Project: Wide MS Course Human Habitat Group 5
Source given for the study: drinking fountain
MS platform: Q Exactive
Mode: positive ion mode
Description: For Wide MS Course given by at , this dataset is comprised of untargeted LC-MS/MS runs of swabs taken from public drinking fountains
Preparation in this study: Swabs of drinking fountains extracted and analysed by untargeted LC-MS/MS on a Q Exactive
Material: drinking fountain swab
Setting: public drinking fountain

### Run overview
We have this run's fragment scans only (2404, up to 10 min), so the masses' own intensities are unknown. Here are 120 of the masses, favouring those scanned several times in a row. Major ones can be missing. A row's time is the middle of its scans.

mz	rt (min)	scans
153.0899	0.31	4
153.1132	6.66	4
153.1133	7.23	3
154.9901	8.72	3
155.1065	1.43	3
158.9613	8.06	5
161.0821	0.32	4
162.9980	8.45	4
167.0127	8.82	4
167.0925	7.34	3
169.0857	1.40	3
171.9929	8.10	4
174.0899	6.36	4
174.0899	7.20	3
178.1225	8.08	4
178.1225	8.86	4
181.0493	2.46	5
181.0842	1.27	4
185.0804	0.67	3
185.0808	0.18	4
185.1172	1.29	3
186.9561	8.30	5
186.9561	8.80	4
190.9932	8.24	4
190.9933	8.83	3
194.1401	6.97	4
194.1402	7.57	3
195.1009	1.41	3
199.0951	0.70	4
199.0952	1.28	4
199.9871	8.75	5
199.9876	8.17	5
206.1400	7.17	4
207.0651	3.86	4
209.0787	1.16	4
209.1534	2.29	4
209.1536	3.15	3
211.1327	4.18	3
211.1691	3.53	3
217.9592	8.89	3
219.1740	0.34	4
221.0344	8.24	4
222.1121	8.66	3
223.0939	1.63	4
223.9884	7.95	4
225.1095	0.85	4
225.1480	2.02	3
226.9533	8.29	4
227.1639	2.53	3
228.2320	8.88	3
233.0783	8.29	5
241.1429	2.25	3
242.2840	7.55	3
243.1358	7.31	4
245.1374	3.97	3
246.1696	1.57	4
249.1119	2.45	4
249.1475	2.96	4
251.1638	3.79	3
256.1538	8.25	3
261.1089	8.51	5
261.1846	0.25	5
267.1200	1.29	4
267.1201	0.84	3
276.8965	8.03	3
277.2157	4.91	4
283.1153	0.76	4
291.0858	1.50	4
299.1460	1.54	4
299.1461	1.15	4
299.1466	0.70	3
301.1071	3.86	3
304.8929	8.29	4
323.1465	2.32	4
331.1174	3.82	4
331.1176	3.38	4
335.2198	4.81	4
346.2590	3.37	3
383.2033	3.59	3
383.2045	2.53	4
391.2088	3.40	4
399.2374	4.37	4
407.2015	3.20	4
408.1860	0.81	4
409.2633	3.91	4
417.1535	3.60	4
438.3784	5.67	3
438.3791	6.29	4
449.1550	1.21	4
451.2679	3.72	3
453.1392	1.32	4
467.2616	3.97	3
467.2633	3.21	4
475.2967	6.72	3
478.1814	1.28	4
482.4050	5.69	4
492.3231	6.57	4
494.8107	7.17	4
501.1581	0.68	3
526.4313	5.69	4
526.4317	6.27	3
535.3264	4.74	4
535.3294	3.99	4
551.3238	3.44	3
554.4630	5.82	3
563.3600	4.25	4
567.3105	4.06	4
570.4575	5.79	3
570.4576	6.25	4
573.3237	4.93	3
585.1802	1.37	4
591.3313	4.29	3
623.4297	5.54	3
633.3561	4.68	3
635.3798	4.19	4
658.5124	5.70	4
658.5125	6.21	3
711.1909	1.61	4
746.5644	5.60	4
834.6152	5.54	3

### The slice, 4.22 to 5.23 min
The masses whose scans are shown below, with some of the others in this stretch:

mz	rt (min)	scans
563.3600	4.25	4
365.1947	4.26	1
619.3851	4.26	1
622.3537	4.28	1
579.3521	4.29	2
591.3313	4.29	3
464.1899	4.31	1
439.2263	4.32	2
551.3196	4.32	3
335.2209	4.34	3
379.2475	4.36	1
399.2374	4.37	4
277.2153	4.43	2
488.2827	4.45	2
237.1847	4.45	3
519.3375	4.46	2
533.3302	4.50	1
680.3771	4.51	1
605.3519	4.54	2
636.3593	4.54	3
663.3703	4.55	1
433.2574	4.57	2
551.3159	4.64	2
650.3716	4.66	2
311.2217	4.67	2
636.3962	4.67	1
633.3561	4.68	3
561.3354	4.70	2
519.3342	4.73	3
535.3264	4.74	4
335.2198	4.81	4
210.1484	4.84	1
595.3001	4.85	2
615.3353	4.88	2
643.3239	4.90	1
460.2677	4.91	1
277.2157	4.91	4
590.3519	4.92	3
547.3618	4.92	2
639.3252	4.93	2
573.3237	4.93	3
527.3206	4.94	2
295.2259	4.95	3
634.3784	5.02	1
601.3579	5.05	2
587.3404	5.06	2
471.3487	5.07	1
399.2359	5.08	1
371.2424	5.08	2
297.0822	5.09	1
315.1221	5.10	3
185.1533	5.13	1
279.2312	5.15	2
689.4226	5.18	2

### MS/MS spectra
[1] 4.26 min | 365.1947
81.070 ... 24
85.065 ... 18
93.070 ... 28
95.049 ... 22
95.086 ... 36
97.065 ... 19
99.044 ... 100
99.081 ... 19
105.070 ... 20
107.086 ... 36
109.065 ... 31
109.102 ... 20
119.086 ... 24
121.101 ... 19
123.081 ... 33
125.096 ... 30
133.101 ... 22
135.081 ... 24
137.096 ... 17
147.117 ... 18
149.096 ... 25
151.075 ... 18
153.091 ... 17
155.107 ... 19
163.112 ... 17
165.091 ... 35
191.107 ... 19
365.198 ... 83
Formula C20H28O6 ([M+H]+), rings plus double bonds: 7. No structure assigned.
Fragment ions:
365.198 precursor
191.107 C12H15O2+
165.091 C10H13O2+
163.112 C11H15O+
155.107 C9H15O2+
151.075 C9H11O2+
147.117 C11H15+
137.096 C9H13O+
119.086 C9H11+
109.102 C8H13+
109.065 C7H9O+
107.086 C8H11+
105.070 C8H9+
99.081 C6H11O+
99.044 C5H7O2+
97.065 C6H9O+
95.086 C7H11+
95.049 C6H7O+
93.070 C7H9+
85.065 C5H9O+
81.070 C6H9+

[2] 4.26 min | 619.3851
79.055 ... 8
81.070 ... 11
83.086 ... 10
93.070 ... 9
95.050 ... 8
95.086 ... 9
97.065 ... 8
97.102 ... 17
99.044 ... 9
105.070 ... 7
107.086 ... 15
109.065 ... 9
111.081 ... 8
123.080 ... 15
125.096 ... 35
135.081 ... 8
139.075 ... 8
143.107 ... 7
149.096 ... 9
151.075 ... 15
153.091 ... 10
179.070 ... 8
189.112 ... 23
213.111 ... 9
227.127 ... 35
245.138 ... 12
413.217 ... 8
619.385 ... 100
Fragments with one fitting formula: 143.107 C8H15O2+, 111.081 C7H11O+, 109.065 C7H9O+, 107.086 C8H11+, 105.070 C8H9+, 99.044 C5H7O2+, 97.102 C7H13+, 97.065 C6H9O+, 95.086 C7H11+, 95.050 C6H7O+, 93.070 C7H9+, 83.086 C6H11+, 81.070 C6H9+, 79.055 C6H7+. Candidate ion formulas, none certain: C35H55O9+ 0.22. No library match.

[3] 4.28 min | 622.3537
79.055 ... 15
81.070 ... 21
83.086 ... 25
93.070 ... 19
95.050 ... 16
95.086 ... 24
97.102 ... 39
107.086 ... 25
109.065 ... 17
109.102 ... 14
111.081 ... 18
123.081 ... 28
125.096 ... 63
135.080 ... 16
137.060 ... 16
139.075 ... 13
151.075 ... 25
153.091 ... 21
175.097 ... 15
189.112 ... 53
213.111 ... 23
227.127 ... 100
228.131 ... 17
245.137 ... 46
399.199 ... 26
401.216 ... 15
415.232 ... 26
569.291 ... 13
Fragments with one fitting formula: 111.081 C7H11O+, 109.102 C8H13+, 109.065 C7H9O+, 107.086 C8H11+, 97.102 C7H13+, 95.086 C7H11+, 95.050 C6H7O+, 93.070 C7H9+, 83.086 C6H11+, 81.070 C6H9+, 79.055 C6H7+. Candidate ion formulas, none certain: C28H52N3O12+ 0.30. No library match.

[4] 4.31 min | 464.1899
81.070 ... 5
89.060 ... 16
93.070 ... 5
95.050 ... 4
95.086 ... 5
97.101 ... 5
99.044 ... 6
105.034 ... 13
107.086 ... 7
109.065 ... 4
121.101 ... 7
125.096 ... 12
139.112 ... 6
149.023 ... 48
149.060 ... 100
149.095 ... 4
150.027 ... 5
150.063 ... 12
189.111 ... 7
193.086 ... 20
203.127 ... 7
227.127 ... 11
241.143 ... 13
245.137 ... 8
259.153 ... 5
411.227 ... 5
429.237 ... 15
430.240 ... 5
Likely formula C23H26O9 ([M+NH4]+, ion C23H30NO9+).
Fragment ions:
259.153 C13H23O5+
245.137 C12H21O5+
241.143 C13H21O4+
227.127 C12H19O4+
203.127 C10H19O4+
193.086 C11H13O3+
149.060 C9H9O2+
149.023 C8H5O3+
139.112 C9H15O+
109.065 C7H9O+
107.086 C8H11+
105.034 C7H5O+
99.044 C5H7O2+
97.101 C7H13+
95.086 C7H11+
95.050 C6H7O+
93.070 C7H9+
89.060 C4H9O2+
81.070 C6H9+

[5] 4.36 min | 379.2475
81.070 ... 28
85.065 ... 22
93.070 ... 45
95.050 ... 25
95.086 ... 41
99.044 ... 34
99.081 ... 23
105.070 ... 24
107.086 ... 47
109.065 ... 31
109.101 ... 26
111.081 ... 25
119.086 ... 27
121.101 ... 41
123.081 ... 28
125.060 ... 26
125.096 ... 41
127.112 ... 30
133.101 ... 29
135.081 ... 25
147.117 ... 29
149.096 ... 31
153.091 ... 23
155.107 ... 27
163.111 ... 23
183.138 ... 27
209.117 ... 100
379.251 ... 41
Likely formula C22H34O5 ([M+H]+, ion C22H35O5+).
Fragment ions:
379.251 precursor
209.117 C12H17O3+
183.138 C11H19O2+
163.111 C11H15O+
155.107 C9H15O2+
147.117 C11H15+
127.112 C8H15O+
125.060 C7H9O2+
119.086 C9H11+
111.081 C7H11O+
109.101 C8H13+
109.065 C7H9O+
107.086 C8H11+
105.070 C8H9+
99.081 C6H11O+
99.044 C5H7O2+
95.086 C7H11+
95.050 C6H7O+
93.070 C7H9+
85.065 C5H9O+
81.070 C6H9+

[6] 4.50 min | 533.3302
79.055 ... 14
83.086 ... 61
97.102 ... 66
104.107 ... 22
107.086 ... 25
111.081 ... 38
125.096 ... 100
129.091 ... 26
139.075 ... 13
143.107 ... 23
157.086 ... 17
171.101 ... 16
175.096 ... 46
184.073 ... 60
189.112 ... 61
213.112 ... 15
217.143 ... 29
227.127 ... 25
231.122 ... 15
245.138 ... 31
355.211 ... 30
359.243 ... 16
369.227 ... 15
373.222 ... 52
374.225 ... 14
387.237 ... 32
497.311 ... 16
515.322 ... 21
Losses from the precursor: H2O to 515.322, 2 H2O to 497.311. Fragments with one fitting formula: 157.086 C8H13O3+, 143.107 C8H15O2+, 129.091 C7H13O2+, 111.081 C7H11O+, 107.086 C8H11+, 104.107 C5H14NO+, 97.102 C7H13+, 83.086 C6H11+, 79.055 C6H7+. Often a marker: 104.107 (choline); isomers are possible. Formula: undetermined. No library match.

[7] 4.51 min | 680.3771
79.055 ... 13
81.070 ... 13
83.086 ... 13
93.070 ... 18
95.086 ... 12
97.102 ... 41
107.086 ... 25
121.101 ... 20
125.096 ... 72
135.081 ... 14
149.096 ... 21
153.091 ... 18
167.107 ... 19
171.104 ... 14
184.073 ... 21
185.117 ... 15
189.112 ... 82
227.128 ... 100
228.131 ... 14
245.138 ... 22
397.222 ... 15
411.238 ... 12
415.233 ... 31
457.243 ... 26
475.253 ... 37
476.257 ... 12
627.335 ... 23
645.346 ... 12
Fragments with one fitting formula: 107.086 C8H11+, 97.102 C7H13+, 95.086 C7H11+, 93.070 C7H9+, 83.086 C6H11+, 81.070 C6H9+, 79.055 C6H7+. Formula: undetermined. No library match.

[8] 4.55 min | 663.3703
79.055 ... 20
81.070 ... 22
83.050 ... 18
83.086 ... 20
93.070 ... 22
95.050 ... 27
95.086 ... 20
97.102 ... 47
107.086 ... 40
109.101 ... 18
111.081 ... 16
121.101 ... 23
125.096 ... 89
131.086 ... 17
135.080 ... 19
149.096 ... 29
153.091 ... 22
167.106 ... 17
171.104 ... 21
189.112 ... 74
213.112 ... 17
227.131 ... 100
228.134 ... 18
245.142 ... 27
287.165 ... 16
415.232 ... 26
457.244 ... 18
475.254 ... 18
Tentative composition C36H55O11+. The call may need more than this one scan.
Fragment ions:
475.254 C23H39O10+
457.244 C23H37O9+
415.232 C21H35O8+
287.165 C18H23O3+
213.112 C11H17O4+
189.112 C9H17O4+
167.106 C10H15O2+
131.086 C10H11+
111.081 C7H11O+
109.101 C8H13+
107.086 C8H11+
97.102 C7H13+
95.086 C7H11+
95.050 C6H7O+
93.070 C7H9+
83.086 C6H11+
83.050 C5H7O+
81.070 C6H9+
79.055 C6H7+

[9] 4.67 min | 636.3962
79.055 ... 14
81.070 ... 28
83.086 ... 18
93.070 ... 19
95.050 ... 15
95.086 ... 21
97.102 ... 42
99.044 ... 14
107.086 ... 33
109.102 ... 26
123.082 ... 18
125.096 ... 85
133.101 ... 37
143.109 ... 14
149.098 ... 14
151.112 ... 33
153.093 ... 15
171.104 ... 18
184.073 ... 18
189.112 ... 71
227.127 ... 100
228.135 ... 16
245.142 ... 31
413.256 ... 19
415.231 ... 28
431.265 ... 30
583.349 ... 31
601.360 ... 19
The ion is C31H58NO12+.
Fragment ions:
601.360 C31H53O11+ loss of H2O + NH3
583.349 C31H51O10+ loss of 2 H2O + NH3
431.265 C22H39O8+
415.231 C21H35O8+
245.142 C15H19NO2+•
227.127 C12H19O4+
189.112 C9H17O4+
171.104 C12H13N+•
151.112 C10H15O+
109.102 C8H13+
107.086 C8H11+
99.044 C5H7O2+
97.102 C7H13+
95.086 C7H11+
95.050 C6H7O+
93.070 C7H9+
83.086 C6H11+
81.070 C6H9+
79.055 C6H7+

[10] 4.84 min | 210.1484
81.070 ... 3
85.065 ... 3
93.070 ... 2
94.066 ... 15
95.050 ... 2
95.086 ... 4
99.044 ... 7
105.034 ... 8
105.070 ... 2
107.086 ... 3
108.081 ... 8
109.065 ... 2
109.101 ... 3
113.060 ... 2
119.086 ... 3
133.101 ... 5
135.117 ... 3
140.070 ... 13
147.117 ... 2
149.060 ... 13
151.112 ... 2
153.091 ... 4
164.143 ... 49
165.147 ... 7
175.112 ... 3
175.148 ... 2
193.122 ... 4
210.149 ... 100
The ion is C12H20NO2+.
Fragment ions:
210.149 precursor
193.122 C12H17O2+ loss of NH3
175.112 C12H15O+ loss of H2O + NH3
164.143 C11H18N+ loss of CH2O2
151.112 C10H15O+ loss of C2H5NO
147.117 C11H15+ loss of CH5NO2
140.070 C7H10NO2+ loss of C5H10
135.117 C10H15+ loss of C2H5NO2
119.086 C9H11+ loss of C3H9NO2
113.060 C6H9O2+ loss of C6H11N
109.101 C8H13+
109.065 C7H9O+
108.081 C7H10N+
107.086 C8H11+
105.070 C8H9+
105.034 C7H5O+
99.044 C5H7O2+
95.086 C7H11+
95.050 C6H7O+
94.066 C6H8N+
93.070 C7H9+
85.065 C5H9O+
81.070 C6H9+

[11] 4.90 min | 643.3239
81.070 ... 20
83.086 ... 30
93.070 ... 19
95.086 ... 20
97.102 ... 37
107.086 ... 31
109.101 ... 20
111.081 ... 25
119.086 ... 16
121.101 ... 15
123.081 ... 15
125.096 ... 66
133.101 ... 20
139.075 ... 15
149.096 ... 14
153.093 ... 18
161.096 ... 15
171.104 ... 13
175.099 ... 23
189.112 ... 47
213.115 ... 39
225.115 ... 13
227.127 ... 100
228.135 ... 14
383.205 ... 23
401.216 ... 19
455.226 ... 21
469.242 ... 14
Fragments with one fitting formula: 119.086 C9H11+, 111.081 C7H11O+, 109.101 C8H13+, 107.086 C8H11+, 97.102 C7H13+, 95.086 C7H11+, 93.070 C7H9+, 83.086 C6H11+, 81.070 C6H9+. Formula: undetermined. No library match.

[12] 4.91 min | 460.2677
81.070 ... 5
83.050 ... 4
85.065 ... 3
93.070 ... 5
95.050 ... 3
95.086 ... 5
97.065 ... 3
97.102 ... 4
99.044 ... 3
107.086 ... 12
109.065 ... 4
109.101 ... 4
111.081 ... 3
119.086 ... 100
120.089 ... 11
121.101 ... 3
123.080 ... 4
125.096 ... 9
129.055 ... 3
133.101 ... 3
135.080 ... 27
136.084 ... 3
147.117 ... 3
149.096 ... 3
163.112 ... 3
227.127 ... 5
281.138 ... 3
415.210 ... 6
Level 4: C25H35N5O2 | [M+Na]+.
Fragment ions:
415.210 C23H28N4NaO2+ loss of C2H7N
227.127 C11H16N4Na+
119.086 C9H11+
109.101 C8H13+
107.086 C8H11+
95.086 C7H11+
93.070 C7H9+
81.070 C6H9+

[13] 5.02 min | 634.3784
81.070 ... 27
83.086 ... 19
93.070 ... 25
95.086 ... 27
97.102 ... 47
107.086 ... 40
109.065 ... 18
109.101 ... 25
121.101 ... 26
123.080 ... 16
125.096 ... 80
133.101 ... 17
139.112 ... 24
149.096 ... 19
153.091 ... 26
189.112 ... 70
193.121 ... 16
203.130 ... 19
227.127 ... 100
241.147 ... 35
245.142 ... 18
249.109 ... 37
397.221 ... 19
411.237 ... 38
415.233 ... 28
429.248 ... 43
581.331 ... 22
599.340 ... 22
The ion is C31H56NO12+.
Fragment ions:
581.331 C31H49O10+ loss of 2 H2O + NH3
429.248 C22H37O8+
415.233 C21H35O8+
411.237 C22H35O7+
397.221 C21H33O7+
245.142 C15H19NO2+•
241.147 C16H19NO+•
227.127 C12H19O4+
203.130 C13H17NO+•
189.112 C9H17O4+
139.112 C9H15O+
109.101 C8H13+
109.065 C7H9O+
107.086 C8H11+
97.102 C7H13+
95.086 C7H11+
93.070 C7H9+
83.086 C6H11+
81.070 C6H9+

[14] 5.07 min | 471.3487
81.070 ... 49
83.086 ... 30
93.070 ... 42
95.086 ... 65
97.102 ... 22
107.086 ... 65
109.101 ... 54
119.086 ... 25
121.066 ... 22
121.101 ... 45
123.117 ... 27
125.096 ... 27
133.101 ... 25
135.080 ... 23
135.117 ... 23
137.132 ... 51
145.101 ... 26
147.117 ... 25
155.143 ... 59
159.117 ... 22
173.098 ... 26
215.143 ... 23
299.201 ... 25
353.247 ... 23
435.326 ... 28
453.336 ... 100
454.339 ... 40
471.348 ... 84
Likely formula C30H46O4 ([M+H]+, ion C30H47O4+).
Fragment ions:
471.348 precursor
453.336 C30H45O3+ loss of H2O
435.326 C30H43O2+ loss of 2 H2O
353.247 C24H33O2+
299.201 C20H27O2+
215.143 C15H19O+
159.117 C12H15+
155.143 C10H19O+
147.117 C11H15+
145.101 C11H13+
137.132 C10H17+
135.117 C10H15+
123.117 C9H15+
119.086 C9H11+
109.101 C8H13+
107.086 C8H11+
97.102 C7H13+
95.086 C7H11+
93.070 C7H9+
83.086 C6H11+
81.070 C6H9+

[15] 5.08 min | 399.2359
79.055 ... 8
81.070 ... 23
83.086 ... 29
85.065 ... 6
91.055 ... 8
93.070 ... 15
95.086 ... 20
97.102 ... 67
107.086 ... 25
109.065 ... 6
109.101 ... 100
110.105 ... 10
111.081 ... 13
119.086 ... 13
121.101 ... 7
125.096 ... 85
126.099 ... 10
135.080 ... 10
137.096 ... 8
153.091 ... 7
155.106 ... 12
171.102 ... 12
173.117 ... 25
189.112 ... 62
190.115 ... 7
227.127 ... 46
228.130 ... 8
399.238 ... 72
The ion is C21H35O7+. Possibly formed in the source.
Fragment ions:
399.238 precursor
227.127 C12H19O4+
189.112 C9H17O4+
173.117 C9H17O3+
171.102 C9H15O3+
155.106 C9H15O2+
137.096 C9H13O+
119.086 C9H11+
111.081 C7H11O+
109.101 C8H13+
109.065 C7H9O+
107.086 C8H11+
97.102 C7H13+
95.086 C7H11+
93.070 C7H9+
91.055 C7H7+
85.065 C5H9O+
83.086 C6H11+
81.070 C6H9+
79.055 C6H7+

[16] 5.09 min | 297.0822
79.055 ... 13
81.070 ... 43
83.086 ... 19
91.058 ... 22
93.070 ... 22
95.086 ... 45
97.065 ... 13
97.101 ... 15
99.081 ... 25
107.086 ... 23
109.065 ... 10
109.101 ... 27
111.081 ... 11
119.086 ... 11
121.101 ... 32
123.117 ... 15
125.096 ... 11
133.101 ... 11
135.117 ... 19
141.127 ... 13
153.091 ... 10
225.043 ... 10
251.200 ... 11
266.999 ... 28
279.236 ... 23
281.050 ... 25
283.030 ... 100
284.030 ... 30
Fragments with one fitting formula: 97.065 C6H9O+, 95.086 C7H11+, 93.070 C7H9+, 83.086 C6H11+, 81.070 C6H9+, 79.055 C6H7+. Formula: undetermined. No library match.

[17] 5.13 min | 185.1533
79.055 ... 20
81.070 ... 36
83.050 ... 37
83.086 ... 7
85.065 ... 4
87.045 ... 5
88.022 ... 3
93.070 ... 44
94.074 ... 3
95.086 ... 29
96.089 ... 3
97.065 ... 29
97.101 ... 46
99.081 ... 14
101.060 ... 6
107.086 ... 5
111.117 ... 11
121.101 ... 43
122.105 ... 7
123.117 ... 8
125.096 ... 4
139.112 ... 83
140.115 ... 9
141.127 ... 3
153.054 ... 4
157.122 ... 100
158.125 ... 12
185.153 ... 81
The ion is C11H21O2+.
Fragment ions:
185.153 precursor
157.122 C9H17O2+ loss of C2H4
139.112 C9H15O+ loss of C2H6O
123.117 C9H15+ loss of C2H6O2
111.117 C8H15+ loss of C3H6O2
107.086 C8H11+
101.060 C5H9O2+ loss of C6H12
99.081 C6H11O+ loss of C5H10O
97.101 C7H13+ loss of C4H8O2
97.065 C6H9O+ loss of C5H12O
95.086 C7H11+ loss of C4H10O2
93.070 C7H9+
87.045 C4H7O2+ loss of C7H14
85.065 C5H9O+
83.086 C6H11+
83.050 C5H7O+
81.070 C6H9+
79.055 C6H7+

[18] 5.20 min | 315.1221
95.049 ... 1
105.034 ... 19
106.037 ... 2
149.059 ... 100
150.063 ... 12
[M+H]+ of C18H18O5; probably Diethylene glycol dibenzoate, O=C(OCCOCCOC(=O)c1ccccc1)c1ccccc1 or a near isomer.
Fragment ions:
149.059 C9H9O2+
105.034 C7H5O+
Chance of each structure for C18H18O5 [M+H]+:
Diethylene glycol dibenzoate, O=C(OCCOCCOC(=O)c1ccccc1)c1ccccc1 42%
none of these 58%

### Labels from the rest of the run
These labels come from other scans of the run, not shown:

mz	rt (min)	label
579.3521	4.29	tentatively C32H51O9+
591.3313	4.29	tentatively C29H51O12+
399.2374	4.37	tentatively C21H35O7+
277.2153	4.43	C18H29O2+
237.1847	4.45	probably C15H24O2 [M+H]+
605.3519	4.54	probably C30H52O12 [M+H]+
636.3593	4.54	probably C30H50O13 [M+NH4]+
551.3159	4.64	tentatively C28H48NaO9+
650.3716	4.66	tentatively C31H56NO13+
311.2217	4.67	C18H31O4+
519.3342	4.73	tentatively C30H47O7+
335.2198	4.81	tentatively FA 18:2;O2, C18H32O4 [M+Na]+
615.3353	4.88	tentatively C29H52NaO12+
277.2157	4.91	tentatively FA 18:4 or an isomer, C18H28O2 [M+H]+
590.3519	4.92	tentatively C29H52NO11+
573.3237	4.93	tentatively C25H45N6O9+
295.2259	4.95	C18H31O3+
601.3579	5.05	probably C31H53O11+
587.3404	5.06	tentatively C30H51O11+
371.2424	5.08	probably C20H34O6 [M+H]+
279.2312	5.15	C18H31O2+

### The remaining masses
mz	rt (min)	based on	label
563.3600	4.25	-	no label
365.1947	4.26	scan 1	probably C20H28O6 [M+H]+
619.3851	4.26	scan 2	no label
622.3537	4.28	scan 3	no label
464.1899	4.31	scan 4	probably C23H26O9 [M+NH4]+
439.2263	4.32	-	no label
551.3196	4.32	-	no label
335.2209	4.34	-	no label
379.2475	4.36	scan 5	probably C22H34O5 [M+H]+
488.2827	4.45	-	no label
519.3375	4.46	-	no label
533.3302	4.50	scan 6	no label
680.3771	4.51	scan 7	no label
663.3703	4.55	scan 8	tentatively C36H55O11+
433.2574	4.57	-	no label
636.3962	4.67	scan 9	C31H58NO12+
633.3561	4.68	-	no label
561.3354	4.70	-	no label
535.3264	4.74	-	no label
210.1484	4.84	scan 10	C12H20NO2+
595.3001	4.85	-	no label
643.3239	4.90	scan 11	no label
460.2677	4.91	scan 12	probably C25H35N5O2 [M+Na]+
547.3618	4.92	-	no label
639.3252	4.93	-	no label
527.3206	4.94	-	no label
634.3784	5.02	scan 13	C31H56NO12+
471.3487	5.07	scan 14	probably C30H46O4 [M+H]+
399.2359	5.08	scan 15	C21H35O7+
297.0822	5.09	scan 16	no label
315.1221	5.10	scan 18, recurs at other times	likely Diethylene glycol dibenzoate or an isomer, C18H18O5 [M+H]+, usually a lab contaminant (perhaps background, or a peak's tail)
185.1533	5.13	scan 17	C11H21O2+
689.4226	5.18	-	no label